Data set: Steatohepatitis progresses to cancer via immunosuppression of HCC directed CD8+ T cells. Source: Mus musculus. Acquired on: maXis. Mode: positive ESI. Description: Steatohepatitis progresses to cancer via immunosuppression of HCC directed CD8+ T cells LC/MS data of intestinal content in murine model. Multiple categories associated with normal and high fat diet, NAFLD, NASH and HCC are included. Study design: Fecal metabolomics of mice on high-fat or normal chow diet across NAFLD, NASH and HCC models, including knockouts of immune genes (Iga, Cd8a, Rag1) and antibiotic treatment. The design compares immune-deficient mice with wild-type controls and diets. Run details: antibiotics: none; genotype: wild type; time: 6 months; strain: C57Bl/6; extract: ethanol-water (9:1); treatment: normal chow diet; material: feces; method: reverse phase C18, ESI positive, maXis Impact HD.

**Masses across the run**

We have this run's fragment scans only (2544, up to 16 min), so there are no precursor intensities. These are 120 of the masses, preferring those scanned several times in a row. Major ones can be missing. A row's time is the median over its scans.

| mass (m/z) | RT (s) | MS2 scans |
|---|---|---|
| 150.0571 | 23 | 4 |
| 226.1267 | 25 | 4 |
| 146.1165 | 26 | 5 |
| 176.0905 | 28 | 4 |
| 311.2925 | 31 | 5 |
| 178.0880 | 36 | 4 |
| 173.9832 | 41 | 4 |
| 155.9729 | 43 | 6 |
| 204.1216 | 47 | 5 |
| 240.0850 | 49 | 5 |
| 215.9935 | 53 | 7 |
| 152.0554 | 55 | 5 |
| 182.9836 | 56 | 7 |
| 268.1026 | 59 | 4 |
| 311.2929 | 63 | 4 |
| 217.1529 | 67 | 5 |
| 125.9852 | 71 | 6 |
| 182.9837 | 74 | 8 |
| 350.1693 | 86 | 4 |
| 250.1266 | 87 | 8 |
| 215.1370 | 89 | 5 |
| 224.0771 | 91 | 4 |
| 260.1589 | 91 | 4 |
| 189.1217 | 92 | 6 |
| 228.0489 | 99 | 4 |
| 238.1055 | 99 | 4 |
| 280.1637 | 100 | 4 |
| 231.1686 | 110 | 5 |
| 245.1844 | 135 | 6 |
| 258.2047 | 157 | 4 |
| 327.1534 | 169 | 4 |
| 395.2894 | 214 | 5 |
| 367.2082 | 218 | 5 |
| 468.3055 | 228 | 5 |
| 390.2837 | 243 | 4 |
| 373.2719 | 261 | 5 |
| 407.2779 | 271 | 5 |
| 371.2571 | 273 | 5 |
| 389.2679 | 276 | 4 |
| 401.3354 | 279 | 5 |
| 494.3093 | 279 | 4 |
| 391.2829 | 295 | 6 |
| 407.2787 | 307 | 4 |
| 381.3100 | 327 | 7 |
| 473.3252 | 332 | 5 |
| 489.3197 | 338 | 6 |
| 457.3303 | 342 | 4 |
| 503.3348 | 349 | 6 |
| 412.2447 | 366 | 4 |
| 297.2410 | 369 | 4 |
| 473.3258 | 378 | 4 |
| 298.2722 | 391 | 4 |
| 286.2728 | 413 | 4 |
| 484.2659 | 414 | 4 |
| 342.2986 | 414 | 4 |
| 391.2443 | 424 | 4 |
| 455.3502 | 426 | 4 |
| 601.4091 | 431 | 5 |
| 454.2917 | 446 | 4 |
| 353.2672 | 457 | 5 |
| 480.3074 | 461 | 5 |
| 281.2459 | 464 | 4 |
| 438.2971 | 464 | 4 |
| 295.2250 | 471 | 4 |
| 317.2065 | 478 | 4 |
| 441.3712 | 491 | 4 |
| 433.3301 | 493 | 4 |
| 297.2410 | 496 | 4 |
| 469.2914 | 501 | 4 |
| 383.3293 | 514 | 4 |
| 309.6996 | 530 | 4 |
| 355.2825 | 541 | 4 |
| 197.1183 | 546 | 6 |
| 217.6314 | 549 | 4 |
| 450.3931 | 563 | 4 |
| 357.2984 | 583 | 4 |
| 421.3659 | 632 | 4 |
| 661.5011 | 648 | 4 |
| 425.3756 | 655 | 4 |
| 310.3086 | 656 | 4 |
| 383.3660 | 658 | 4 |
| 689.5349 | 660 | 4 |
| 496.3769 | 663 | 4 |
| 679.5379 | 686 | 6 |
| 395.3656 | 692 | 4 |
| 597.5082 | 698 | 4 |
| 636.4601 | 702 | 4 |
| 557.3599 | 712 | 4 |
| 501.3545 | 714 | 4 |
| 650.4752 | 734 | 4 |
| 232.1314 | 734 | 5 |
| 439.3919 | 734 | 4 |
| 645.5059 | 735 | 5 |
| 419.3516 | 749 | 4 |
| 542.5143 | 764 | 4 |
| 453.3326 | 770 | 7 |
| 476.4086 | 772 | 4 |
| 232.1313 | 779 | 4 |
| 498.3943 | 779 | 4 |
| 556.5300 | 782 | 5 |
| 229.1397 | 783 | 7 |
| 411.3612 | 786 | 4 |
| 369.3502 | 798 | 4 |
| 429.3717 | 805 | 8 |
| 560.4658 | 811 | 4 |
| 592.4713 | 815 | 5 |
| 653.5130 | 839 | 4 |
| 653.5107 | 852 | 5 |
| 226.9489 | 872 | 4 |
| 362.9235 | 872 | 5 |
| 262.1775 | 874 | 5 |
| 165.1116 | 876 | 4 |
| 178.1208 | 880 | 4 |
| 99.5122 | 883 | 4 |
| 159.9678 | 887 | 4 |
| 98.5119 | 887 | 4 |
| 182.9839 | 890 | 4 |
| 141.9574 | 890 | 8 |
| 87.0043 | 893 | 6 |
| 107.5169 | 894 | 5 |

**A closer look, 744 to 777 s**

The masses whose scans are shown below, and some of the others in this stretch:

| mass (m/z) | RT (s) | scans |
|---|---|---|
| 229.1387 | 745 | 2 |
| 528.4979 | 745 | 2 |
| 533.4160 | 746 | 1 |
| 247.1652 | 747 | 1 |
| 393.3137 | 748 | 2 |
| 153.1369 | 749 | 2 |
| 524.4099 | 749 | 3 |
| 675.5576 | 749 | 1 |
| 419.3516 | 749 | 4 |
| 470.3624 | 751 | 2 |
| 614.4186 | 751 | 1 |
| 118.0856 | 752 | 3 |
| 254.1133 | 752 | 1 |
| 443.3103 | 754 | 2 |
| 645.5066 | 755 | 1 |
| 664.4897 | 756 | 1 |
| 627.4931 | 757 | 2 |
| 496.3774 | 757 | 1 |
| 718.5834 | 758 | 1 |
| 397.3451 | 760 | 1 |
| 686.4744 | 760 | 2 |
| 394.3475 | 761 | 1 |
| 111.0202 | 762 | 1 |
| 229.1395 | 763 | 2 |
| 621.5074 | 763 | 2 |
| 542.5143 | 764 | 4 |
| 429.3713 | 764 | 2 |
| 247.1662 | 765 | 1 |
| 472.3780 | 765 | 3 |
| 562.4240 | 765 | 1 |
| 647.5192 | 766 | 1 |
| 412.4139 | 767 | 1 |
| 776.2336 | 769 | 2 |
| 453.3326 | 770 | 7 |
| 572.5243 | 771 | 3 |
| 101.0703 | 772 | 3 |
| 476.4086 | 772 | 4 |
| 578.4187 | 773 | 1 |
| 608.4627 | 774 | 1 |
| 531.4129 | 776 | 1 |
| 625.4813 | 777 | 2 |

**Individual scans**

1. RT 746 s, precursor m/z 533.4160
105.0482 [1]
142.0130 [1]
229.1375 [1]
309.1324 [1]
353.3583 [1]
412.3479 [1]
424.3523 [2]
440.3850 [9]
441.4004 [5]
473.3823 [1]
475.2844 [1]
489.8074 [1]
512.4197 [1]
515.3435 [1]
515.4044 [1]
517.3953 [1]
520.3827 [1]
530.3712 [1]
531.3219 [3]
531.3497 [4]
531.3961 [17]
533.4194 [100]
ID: By mass alone: 142.0130 C5H4NO4+.

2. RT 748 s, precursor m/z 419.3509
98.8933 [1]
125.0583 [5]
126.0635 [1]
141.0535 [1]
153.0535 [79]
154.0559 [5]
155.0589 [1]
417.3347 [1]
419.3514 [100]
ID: Ion C27H47O3+, likely [M+H]+ of C27H46O3; structure open. Confidence 0.91.
Chance of each structure for C27H46O3 [M+H]+: 0.08 CCCCCCCCCCCCCCCCCCCCC1=CC(=O)C=C(OC)C1=O (in silico); 0.04 COc1c(O)cc(O)cc1CCC(C)CCCC(C)CCCC(C)CCC=C(C)C; 0.88 not listed
Fragment ions: m/z 419.3514 precursor; m/z 153.0535 C8H9O3+; m/z 125.0583 C7H9O2+

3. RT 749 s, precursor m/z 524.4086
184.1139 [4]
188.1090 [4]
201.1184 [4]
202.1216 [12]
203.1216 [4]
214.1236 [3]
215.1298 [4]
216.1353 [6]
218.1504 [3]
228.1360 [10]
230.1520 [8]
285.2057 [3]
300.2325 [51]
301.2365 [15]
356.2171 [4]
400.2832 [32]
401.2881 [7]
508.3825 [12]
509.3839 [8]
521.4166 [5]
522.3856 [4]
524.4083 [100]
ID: Ion formula probably C34H54NO3+. Confidence 0.63.
Fragment ions: m/z 524.4083 precursor; m/z 509.3839 C33H51NO3+•; m/z 400.2832 C25H38NO3+; m/z 356.2171 C22H30NO3+; m/z 300.2325 C20H30NO+; m/z 230.1520 C15H20NO+; m/z 228.1360 C15H18NO+; m/z 216.1353 C14H18NO+; m/z 202.1216 C13H16NO+

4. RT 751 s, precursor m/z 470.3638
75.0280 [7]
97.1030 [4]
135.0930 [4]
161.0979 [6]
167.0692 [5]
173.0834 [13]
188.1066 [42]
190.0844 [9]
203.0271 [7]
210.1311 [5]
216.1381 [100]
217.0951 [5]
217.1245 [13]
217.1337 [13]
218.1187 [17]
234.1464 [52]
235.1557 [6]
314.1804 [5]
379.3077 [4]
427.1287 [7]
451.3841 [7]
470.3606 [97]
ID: Ranked ion formulas (unconfirmed): C27H52NO3S+, score 0.42.

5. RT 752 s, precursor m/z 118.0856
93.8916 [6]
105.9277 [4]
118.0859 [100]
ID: Ion formula probably C5H12NO2+. This scan alone may not settle the call.

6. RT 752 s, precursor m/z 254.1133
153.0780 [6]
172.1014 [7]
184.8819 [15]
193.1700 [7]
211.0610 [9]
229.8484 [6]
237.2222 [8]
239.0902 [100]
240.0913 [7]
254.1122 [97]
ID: Ion formula probably C14H17NNaO2+. Another ion of the same compound would help confirm this. Confidence 0.56.
Fragment ions: m/z 254.1122 precursor; m/z 239.0902 C13H14NNaO2+•

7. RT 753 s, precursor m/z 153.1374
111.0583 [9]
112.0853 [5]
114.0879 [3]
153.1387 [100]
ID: Ion formula probably C9H17N2+. This scan alone may not settle the call.

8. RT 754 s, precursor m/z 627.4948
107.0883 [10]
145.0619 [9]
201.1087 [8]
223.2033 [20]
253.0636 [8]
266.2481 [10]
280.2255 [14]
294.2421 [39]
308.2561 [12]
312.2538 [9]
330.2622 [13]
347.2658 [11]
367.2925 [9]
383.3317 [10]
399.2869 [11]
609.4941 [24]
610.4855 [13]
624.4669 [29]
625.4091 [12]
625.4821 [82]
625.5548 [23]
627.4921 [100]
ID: Ion formula probably C38H68NaO5+. Another ion of the same compound would help confirm this.

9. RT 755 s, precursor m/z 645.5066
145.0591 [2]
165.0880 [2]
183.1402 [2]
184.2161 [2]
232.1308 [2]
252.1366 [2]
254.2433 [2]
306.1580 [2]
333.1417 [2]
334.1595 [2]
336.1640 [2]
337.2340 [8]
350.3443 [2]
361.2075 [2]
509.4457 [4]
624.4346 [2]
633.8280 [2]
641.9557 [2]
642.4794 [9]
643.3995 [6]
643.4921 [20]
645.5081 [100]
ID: Ion formula probably C40H69O6+. This scan alone may not settle the call.

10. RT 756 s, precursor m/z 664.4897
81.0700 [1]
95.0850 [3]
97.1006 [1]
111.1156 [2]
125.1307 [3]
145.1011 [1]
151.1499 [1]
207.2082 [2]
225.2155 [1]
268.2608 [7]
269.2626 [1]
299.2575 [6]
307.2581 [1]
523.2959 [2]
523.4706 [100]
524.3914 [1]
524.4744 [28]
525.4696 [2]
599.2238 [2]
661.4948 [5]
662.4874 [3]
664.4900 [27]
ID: [M+H]+ of PE 30:0, C35H70NO8P (rule-based lipid annotation).
Fragment ions: m/z 664.4900 precursor; m/z 523.4706 C33H63O4+; m/z 299.2575 C18H35O3+; m/z 268.2608 C17H34NO+

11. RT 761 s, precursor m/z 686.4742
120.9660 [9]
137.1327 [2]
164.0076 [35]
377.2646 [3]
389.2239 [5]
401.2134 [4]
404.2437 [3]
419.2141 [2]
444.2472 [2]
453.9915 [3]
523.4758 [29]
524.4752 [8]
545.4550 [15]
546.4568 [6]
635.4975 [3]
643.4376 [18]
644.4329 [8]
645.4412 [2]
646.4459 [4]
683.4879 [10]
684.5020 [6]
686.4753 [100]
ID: Appears at about the same time as scan 10, and together they fit one molecule, C35H70NO8P, as [M+H]+ there and [M+Na]+ here. Going by this scan only: Lipid: PE 32:3 (C37H68NO8P, [M+H]+).
Fragment ions: m/z 686.4753 precursor; m/z 644.4329 C35H65O8P+•; m/z 545.4550 C35H61O4+; m/z 444.2472 C22H39NO6P+; m/z 419.2141 C20H36O7P+; m/z 377.2646 C23H37O4+; m/z 137.1327 C10H17+

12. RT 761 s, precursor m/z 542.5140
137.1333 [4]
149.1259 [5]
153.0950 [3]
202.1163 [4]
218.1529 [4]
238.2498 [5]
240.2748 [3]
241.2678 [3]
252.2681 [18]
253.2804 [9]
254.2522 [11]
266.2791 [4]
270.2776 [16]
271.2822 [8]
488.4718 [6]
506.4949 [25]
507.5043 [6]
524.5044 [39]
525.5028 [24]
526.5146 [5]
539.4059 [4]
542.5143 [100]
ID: Composition C33H68NO4+; not identified further. This scan alone may not settle the call.

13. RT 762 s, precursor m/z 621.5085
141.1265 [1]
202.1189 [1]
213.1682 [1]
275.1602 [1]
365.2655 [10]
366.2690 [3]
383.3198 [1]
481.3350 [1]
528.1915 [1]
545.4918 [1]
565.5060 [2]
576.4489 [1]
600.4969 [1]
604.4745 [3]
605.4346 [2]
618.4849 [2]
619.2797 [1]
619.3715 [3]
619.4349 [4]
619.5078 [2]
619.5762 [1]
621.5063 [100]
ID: Ion formula probably C38H69O6+. This scan alone may not settle the call.

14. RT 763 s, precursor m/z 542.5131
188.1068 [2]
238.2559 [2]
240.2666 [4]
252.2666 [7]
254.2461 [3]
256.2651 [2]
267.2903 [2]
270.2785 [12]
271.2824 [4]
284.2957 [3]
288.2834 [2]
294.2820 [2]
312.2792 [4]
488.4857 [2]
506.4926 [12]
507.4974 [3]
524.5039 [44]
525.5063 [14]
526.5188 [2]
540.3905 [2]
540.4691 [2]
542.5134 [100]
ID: Ion C33H68NO4+, likely [M+H]+ of C33H67NO4; structure open. Confidence 0.95.
Fragment ions: m/z 542.5134 precursor; m/z 524.5039 C33H66NO3+ loss of H2O; m/z 506.4926 C33H64NO2+ loss of 2 H2O; m/z 270.2785 C17H36NO+; m/z 254.2461 C16H32NO+; m/z 252.2666 C17H34N+; m/z 240.2666 C16H34N+

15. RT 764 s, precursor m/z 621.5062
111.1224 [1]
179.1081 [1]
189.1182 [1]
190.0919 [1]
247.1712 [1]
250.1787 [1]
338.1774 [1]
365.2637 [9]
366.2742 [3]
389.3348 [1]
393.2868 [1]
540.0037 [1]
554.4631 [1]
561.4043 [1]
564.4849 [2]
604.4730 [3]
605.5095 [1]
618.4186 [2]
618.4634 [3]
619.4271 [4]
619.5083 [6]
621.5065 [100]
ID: Ion formula probably C38H69O6+.

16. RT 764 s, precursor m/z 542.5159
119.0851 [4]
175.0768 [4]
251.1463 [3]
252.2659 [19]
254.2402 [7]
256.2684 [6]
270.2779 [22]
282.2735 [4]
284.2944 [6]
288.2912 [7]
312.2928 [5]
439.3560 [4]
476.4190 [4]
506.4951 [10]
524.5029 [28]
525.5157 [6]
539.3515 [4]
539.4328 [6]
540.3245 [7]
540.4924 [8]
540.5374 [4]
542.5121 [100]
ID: A weak lead: Cer 33:0;O3, C33H67NO4, [M+H]+.

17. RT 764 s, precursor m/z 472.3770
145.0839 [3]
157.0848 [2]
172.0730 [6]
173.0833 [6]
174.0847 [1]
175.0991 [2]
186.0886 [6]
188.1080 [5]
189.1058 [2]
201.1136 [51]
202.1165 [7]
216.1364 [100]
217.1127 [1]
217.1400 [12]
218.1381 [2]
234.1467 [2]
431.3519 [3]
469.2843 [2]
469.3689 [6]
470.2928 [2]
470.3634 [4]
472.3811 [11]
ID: Ion C30H50NO3+, likely [M+H]+ of C30H49NO3; structure open. Confidence 0.70.
Fragment ions: m/z 216.1364 C14H18NO+; m/z 201.1136 C13H15NO+•

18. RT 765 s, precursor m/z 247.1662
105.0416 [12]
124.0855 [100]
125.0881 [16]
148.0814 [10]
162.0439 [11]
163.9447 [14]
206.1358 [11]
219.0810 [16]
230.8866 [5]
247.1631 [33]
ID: Ion formula probably C12H19N6+. This scan alone may not settle the call. Confidence 0.89.
Fragment ions: m/z 247.1631 precursor; m/z 124.0855 C6H10N3+

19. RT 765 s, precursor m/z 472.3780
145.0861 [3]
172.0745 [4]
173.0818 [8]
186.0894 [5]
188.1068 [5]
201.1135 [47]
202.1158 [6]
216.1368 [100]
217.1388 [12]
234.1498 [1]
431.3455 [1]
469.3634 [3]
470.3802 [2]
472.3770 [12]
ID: Ion formula probably C30H50NO3+. Confidence 0.71.
Fragment ions: m/z 472.3770 precursor; m/z 216.1368 C14H18NO+; m/z 201.1135 C13H15NO+•; m/z 188.1068 C12H14NO+; m/z 186.0894 C12H12NO+; m/z 172.0745 C11H10NO+

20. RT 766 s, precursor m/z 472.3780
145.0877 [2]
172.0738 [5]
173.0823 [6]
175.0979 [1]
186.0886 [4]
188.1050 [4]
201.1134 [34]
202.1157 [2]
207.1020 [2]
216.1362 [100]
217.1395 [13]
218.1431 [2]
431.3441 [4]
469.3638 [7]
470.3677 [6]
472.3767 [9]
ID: Ion C30H50NO3+, likely [M+H]+ of C30H49NO3; structure open. Confidence 0.71.
Fragment ions: m/z 472.3767 precursor; m/z 216.1362 C14H18NO+; m/z 201.1134 C13H15NO+•; m/z 188.1050 C12H14NO+; m/z 172.0738 C11H10NO+

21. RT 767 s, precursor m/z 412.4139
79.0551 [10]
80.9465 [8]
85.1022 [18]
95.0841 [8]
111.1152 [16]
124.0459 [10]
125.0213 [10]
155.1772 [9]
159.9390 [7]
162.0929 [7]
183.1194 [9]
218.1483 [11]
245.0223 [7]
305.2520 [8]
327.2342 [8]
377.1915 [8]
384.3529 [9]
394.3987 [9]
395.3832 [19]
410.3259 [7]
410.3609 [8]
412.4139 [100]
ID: Ion formula probably C26H54NO2+.

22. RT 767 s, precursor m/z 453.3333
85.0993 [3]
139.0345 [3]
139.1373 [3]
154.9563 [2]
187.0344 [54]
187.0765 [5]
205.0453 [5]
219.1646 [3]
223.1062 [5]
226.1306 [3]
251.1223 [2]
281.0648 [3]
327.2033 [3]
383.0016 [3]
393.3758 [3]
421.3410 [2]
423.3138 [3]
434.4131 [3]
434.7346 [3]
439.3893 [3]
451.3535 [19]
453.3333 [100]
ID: Ion formula probably C30H45O3+.

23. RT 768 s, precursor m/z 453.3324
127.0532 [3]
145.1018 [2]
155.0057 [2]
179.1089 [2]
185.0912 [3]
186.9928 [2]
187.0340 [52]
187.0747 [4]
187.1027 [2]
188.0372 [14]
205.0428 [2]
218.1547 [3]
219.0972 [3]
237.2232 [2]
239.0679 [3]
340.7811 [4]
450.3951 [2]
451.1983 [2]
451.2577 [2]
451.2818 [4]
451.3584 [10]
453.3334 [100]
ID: Ion formula probably C30H45O3+. This scan alone may not settle the call.

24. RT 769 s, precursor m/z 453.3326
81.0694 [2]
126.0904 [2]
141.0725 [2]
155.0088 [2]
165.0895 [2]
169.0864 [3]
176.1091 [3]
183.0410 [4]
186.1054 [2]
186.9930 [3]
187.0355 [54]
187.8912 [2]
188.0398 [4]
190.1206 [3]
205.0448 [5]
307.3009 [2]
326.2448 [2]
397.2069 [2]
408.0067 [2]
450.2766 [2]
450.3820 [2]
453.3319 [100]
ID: Ion formula probably C30H45O3+. This scan alone may not settle the call.

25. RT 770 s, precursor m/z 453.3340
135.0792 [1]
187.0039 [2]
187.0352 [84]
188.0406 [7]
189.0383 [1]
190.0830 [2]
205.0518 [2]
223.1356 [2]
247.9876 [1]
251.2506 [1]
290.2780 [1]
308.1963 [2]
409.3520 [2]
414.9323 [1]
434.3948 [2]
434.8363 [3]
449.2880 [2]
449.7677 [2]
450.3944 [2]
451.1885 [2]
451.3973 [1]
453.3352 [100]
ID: Ion formula probably C30H45O3+. This scan alone may not settle the call.

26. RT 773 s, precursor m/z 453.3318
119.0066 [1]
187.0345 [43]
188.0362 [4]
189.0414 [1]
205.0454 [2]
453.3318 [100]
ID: Ion formula probably C28H46NaO3+. Confidence 0.58.
Chance of each structure for C28H46O3 [M+Na]+: 0.11 Cc1c(O)cc2c(c1C=O)OC(C)(CCCC(C)CCCC(C)CCCC(C)C)CC2; 0.10 Cc1cc(O)c(C=O)c2c1OC(C)(CCCC(C)CCCC(C)CCCC(C)C)CC2; 0.06 CC(=O)c1c(O)ccc2c1OC(C)(CCCC(C)CCCC(C)CCCC(C)C)CC2; 0.04 CC(=O)c1cc2c(cc1O)OC(C)(CCCC(C)CCCC(C)CCCC(C)C)CC2; 0.69 not listed
Fragment ions: m/z 453.3318 precursor; m/z 187.0345 C9H8NaO3+

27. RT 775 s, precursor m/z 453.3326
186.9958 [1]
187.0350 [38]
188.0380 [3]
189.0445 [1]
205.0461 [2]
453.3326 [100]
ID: Ion formula probably C28H46NaO3+. Confidence 0.58.
Chance of each structure for C28H46O3 [M+Na]+: 0.11 Cc1c(O)cc2c(c1C=O)OC(C)(CCCC(C)CCCC(C)CCCC(C)C)CC2; 0.10 Cc1cc(O)c(C=O)c2c1OC(C)(CCCC(C)CCCC(C)CCCC(C)C)CC2; 0.06 CC(=O)c1c(O)ccc2c1OC(C)(CCCC(C)CCCC(C)CCCC(C)C)CC2; 0.04 CC(=O)c1cc2c(cc1O)OC(C)(CCCC(C)CCCC(C)CCCC(C)C)CC2; 0.69 not listed
Fragment ions: m/z 453.3326 precursor; m/z 187.0350 C9H8NaO3+

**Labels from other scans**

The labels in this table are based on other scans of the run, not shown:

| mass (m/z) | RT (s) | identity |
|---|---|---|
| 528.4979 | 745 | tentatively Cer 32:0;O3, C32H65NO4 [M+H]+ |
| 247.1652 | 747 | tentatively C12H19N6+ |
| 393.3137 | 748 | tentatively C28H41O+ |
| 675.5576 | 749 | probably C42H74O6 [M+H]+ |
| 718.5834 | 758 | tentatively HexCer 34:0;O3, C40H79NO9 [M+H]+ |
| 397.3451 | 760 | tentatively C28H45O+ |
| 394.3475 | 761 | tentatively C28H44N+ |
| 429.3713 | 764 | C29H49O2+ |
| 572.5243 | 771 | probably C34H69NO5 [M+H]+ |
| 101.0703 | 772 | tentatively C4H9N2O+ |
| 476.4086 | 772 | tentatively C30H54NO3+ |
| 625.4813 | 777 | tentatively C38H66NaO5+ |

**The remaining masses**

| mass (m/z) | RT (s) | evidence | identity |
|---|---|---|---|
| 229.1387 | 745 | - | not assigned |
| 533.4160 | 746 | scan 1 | not assigned |
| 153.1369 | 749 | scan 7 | tentatively C9H17N2+ |
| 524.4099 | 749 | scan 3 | tentatively C34H54NO3+ |
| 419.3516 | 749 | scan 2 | probably C27H46O3 [M+H]+ |
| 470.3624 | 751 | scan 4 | not assigned |
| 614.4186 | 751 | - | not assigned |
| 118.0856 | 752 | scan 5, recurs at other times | tentatively C5H12NO2+ (perhaps background, or a peak's tail) |
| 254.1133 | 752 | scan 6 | tentatively C14H17NNaO2+ |
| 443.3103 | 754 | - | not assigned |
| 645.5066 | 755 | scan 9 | tentatively C40H69O6+ |
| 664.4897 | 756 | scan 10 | PE 30:0, C35H70NO8P [M+H]+ |
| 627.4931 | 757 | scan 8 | tentatively C38H68NaO5+ |
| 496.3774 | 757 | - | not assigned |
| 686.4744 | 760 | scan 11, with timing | PE 32:3, C37H68NO8P [M+H]+, though it may just be [M+Na]+ of the molecule that gives 664.4897 (PE 30:0) |
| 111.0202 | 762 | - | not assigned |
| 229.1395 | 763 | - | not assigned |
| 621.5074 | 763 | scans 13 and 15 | tentatively C38H69O6+ |
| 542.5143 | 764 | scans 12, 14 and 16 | tentatively Cer 33:0;O3, C33H67NO4 [M+H]+ |
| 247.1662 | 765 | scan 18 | tentatively C12H19N6+ |
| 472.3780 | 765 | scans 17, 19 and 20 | probably C30H49NO3 [M+H]+ |
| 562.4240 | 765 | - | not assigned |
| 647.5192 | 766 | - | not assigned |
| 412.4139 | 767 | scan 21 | tentatively C26H54NO2+ |
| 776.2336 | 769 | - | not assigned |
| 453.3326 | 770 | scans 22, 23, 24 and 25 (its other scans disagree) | tentatively C30H45O3+ |
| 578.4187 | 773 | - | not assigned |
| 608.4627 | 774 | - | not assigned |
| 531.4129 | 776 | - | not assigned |